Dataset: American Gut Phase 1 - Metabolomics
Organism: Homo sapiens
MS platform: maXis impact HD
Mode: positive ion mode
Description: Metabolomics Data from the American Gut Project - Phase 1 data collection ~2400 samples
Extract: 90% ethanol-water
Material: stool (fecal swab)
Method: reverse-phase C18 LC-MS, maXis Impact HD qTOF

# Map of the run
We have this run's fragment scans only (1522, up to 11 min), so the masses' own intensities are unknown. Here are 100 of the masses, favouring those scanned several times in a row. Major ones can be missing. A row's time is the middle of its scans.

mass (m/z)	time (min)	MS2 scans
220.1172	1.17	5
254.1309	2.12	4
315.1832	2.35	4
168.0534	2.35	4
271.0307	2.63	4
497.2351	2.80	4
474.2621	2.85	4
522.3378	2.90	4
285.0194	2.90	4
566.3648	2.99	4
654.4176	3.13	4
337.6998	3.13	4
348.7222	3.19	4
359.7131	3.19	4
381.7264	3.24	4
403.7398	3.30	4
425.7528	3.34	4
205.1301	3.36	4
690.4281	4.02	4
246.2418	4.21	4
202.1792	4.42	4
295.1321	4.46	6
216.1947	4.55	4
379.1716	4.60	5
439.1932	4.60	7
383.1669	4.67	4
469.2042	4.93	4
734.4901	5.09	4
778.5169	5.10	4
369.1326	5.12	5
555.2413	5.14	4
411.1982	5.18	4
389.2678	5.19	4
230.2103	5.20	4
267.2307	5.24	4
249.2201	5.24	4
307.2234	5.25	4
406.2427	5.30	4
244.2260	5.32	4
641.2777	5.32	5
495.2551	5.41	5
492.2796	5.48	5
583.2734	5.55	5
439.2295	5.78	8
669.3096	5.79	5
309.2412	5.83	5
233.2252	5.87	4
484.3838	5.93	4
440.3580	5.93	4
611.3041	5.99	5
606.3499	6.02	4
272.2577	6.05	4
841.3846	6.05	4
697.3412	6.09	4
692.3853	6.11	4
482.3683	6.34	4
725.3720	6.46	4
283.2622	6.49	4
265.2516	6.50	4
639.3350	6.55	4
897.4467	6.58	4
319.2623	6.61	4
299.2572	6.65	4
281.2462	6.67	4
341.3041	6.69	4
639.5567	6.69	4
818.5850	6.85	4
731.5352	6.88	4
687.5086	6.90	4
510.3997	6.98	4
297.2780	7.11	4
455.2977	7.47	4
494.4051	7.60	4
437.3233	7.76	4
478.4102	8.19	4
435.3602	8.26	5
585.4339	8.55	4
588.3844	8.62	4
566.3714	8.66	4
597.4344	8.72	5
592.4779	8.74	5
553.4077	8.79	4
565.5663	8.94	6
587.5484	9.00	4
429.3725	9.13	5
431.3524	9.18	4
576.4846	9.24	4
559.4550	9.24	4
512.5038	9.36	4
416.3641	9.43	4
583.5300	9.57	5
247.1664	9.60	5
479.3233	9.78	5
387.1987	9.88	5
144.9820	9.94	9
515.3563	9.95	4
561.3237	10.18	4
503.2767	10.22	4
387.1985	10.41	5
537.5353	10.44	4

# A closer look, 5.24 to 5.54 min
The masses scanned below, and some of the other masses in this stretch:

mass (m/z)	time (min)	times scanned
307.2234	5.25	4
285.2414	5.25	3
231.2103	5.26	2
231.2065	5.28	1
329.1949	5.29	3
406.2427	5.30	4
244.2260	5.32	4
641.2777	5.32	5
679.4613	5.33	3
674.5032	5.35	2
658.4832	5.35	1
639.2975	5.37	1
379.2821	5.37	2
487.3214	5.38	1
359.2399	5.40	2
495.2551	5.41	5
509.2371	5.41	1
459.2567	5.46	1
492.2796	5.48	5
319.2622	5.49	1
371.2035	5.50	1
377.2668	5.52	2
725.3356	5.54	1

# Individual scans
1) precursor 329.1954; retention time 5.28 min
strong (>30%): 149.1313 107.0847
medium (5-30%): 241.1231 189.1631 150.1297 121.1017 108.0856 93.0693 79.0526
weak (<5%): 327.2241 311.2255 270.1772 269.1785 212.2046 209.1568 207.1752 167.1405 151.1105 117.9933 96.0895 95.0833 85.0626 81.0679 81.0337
Ion C17H29O6+, likely [M+H]+ of C17H28O6; structure open. Estimated probability 0.86. Class: Carboxylic acids and derivatives.
Peak assignments: 93.0693: C7H9+ | 107.0847: C8H11+ | 121.1017: C9H13+ | 149.1313: C11H17+ | 189.1631: C14H21+ | 241.1231: C16H17O2+

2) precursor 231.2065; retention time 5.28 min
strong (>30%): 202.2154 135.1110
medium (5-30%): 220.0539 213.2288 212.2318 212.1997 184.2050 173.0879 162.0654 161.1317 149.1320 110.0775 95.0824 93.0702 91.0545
Unknown.

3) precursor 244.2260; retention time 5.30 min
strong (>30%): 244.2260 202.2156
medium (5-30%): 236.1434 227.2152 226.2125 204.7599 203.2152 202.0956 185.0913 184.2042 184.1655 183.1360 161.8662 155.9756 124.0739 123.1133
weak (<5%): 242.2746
Ion formula C14H30NO2+; adduct and structure open. This scan alone may not settle the call. Estimated probability 0.98.
Peak assignments: 202.2156: C12H28NO+ loss of C2H2O | 244.2260: precursor

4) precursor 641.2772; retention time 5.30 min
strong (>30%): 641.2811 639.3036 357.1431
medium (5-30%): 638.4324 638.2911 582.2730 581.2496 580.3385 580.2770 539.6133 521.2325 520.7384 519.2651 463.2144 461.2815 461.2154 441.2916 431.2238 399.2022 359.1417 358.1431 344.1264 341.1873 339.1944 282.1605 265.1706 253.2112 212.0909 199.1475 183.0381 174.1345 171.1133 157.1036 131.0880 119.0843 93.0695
Ion formula probably C29H46NaO14+. This scan alone may not settle the call. Much of the strong signal is not assigned to this ion.

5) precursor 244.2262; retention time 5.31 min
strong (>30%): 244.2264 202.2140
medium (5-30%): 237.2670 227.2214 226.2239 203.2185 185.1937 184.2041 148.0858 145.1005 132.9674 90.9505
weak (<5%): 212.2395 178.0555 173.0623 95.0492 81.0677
Ion formula C14H30NO2+; adduct and structure open. This scan alone may not settle the call. Much of the strong signal is not assigned to this ion.

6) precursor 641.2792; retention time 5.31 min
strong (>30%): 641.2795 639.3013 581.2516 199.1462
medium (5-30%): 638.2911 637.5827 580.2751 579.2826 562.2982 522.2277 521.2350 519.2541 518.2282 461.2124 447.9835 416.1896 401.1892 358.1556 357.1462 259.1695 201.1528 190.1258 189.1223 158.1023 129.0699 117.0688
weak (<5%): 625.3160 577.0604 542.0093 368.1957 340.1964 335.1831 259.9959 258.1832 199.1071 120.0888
Ion formula probably C29H46NaO14+. This scan alone may not settle the call.

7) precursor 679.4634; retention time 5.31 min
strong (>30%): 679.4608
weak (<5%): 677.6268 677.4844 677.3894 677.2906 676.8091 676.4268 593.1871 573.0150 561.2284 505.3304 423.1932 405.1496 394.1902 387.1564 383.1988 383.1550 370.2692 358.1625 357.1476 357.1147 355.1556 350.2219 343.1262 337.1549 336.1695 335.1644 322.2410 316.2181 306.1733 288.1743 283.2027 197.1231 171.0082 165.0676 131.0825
Ion formula probably C33H68NaO12+. This ion alone may not settle the call.

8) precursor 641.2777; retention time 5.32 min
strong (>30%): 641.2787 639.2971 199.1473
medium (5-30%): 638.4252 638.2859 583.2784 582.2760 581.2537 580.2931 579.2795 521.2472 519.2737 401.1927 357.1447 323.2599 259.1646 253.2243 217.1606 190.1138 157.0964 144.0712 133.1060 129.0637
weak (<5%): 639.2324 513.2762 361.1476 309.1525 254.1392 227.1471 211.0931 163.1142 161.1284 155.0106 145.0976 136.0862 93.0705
Ion formula probably C29H46NaO14+. This scan alone may not settle the call.

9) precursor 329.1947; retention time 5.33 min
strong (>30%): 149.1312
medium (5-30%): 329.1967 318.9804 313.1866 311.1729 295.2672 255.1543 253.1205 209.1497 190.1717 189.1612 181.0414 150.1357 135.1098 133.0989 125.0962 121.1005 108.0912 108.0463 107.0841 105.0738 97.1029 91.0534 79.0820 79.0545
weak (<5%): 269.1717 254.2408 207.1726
Ion C17H29O6+, likely [M+H]+ of C17H28O6; structure open. Estimated probability 0.84. Class: Carboxylic acids and derivatives. This scan alone may not settle the call.
Peak assignments: 79.0545: C6H7+ | 91.0534: C7H7+ | 121.1005: C9H13+ | 125.0962: C8H13O+ | 149.1312: C11H17+ | 329.1967: precursor

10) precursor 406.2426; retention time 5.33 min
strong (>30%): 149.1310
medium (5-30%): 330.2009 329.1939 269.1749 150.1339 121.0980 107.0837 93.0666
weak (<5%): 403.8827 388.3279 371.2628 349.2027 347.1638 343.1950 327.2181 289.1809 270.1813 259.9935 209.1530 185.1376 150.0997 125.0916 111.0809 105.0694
Ion formula probably C19H36NO8+. This scan alone may not settle the call. Much of the strong signal is not assigned to this ion.

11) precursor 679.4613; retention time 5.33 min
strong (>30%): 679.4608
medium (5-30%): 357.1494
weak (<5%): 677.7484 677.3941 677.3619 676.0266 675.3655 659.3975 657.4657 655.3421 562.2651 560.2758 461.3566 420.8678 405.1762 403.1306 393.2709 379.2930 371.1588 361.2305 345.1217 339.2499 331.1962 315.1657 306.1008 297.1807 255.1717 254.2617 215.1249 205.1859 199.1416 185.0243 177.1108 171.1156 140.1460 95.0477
Ion formula probably C33H68NaO12+. This ion alone may not settle the call.

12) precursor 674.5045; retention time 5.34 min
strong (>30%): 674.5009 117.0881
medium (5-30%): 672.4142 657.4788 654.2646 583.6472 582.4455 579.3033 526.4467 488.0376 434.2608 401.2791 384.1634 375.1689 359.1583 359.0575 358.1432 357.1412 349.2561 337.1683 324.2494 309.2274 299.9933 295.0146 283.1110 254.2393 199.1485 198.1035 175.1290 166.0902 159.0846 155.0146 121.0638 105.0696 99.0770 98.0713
Ion formula probably C33H72NO12+. This scan alone may not settle the call.

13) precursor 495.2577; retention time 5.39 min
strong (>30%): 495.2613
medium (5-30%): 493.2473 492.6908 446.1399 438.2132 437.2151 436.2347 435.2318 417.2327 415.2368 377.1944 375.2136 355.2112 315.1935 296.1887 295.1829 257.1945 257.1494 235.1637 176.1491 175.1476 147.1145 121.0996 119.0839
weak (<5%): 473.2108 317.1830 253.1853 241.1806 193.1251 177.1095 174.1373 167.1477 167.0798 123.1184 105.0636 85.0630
Losses from the precursor: C6H12O6 to 315.1935.

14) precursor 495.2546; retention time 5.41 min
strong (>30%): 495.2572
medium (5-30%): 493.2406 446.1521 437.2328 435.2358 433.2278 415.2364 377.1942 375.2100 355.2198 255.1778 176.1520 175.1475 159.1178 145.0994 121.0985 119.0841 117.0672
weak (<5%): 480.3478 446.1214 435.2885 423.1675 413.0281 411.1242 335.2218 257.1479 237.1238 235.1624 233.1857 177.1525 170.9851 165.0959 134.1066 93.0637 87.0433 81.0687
Ion formula probably C24H40NaO9+. This scan alone may not settle the call.

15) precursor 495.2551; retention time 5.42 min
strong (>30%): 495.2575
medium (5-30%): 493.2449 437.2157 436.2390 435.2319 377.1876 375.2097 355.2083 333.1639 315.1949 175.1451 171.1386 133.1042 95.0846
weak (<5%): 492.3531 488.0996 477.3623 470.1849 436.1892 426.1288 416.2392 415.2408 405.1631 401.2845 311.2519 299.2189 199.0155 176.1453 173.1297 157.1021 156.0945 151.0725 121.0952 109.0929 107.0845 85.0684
Ion formula probably C26H39O9+. This scan alone may not settle the call.

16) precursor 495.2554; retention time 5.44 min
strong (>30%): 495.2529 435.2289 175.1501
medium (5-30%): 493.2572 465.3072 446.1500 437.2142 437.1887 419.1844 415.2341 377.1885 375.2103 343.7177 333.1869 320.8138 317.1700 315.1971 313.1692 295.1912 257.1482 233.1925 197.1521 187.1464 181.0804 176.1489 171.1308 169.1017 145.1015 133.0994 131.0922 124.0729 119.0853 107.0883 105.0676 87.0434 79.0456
Ion formula probably C24H40NaO9+. This scan alone may not settle the call.

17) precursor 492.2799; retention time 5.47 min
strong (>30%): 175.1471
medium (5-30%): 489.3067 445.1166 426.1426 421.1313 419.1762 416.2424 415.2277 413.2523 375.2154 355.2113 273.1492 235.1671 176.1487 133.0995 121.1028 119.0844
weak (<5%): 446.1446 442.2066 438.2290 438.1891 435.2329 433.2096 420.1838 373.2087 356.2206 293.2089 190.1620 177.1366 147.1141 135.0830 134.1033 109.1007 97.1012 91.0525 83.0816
Ion C23H42NO10+, likely [M+NH4]+ of C23H38O10; structure open. This scan alone may not settle the call. Estimated probability 0.87.
Peak assignments: 109.1007: C8H13+ | 119.0844: C9H11+ | 175.1471: C13H19+ | 355.2113: C19H31O6+ | 375.2154: C22H31O5+ | 413.2523: C22H37O7+ loss of CH5NO3

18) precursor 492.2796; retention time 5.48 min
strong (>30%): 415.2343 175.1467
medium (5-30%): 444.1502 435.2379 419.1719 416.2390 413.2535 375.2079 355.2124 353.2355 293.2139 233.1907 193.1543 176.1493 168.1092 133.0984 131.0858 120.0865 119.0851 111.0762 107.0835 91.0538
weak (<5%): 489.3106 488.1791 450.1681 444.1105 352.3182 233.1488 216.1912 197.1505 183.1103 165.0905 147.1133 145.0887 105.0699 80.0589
Ion formula C23H42NO10+; adduct and structure open. This scan alone may not settle the call.

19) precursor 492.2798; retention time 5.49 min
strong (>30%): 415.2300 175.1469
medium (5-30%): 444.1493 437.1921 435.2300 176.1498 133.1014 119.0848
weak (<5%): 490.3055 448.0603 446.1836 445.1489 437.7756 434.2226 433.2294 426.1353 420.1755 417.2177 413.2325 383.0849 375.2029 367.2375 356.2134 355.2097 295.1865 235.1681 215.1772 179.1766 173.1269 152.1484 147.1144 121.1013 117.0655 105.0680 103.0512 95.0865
Ion C23H42NO10+, likely [M+NH4]+ of C23H38O10; structure open. This scan alone may not settle the call. Estimated probability 0.87.
Peak assignments: 119.0848: C9H11+ | 133.1014: C10H13+ | 175.1469: C13H19+ | 235.1681: C15H23O2+ | 415.2300: C21H35O8+ loss of C2H7NO2

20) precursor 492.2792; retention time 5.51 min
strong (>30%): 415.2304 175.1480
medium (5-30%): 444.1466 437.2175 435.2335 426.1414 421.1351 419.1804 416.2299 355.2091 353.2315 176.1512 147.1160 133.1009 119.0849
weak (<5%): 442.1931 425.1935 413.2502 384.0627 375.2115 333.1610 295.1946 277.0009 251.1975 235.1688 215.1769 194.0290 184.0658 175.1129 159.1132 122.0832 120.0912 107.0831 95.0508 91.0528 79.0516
Ion C23H42NO10+, likely [M+NH4]+ of C23H38O10; structure open. Estimated probability 0.83. Class: Carboxylic acids and derivatives.
Chance of each structure for C23H38O10 [M+NH4]+: (4,6,7,9-tetraacetyloxy-5-propyldecan-2-yl) acetate, CCCC(C(CC(C)OC(C)=O)OC(C)=O)C(OC(C)=O)C(CC(C)OC(C)=O)OC(C)=O 0.09 | CCCC(CC(CC(CC(CC(C)OC(C)=O)OC(C)=O)OC(C)=O)OC(C)=O)OC(C)=O (in silico) 0.05 | none of these 0.86
Peak assignments: 119.0849: C9H11+ | 133.1009: C10H13+ | 147.1160: C11H15+ | 175.1480: C13H19+ | 194.0290: C5H8NO7+ | 235.1688: C15H23O2+ | 353.2315: C20H33O5+ | 355.2091: C19H31O6+ | 413.2502: C22H37O7+ loss of CH5NO3 | 415.2304: C21H35O8+ loss of C2H7NO2

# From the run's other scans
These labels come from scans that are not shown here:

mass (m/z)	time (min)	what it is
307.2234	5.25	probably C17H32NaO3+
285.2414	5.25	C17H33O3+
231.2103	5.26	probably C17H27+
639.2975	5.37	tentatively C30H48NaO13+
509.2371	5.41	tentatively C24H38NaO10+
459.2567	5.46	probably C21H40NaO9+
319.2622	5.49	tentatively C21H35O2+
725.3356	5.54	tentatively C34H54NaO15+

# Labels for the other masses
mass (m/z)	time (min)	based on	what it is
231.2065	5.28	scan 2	unlabelled
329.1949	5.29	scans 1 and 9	probably C17H28O6 [M+H]+
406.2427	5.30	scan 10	tentatively C19H36NO8+ (the spectrum may be mixed)
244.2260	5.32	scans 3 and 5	probably C14H30NO2+
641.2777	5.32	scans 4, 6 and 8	tentatively C29H46NaO14+ (the spectrum may be mixed)
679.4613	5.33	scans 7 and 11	tentatively C33H68NaO12+
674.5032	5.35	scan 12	tentatively C33H72NO12+
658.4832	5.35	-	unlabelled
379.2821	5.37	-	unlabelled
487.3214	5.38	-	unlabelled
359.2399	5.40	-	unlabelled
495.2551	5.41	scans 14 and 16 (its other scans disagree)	tentatively C24H40NaO9+
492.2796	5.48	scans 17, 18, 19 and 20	probably C23H38O10 [M+NH4]+
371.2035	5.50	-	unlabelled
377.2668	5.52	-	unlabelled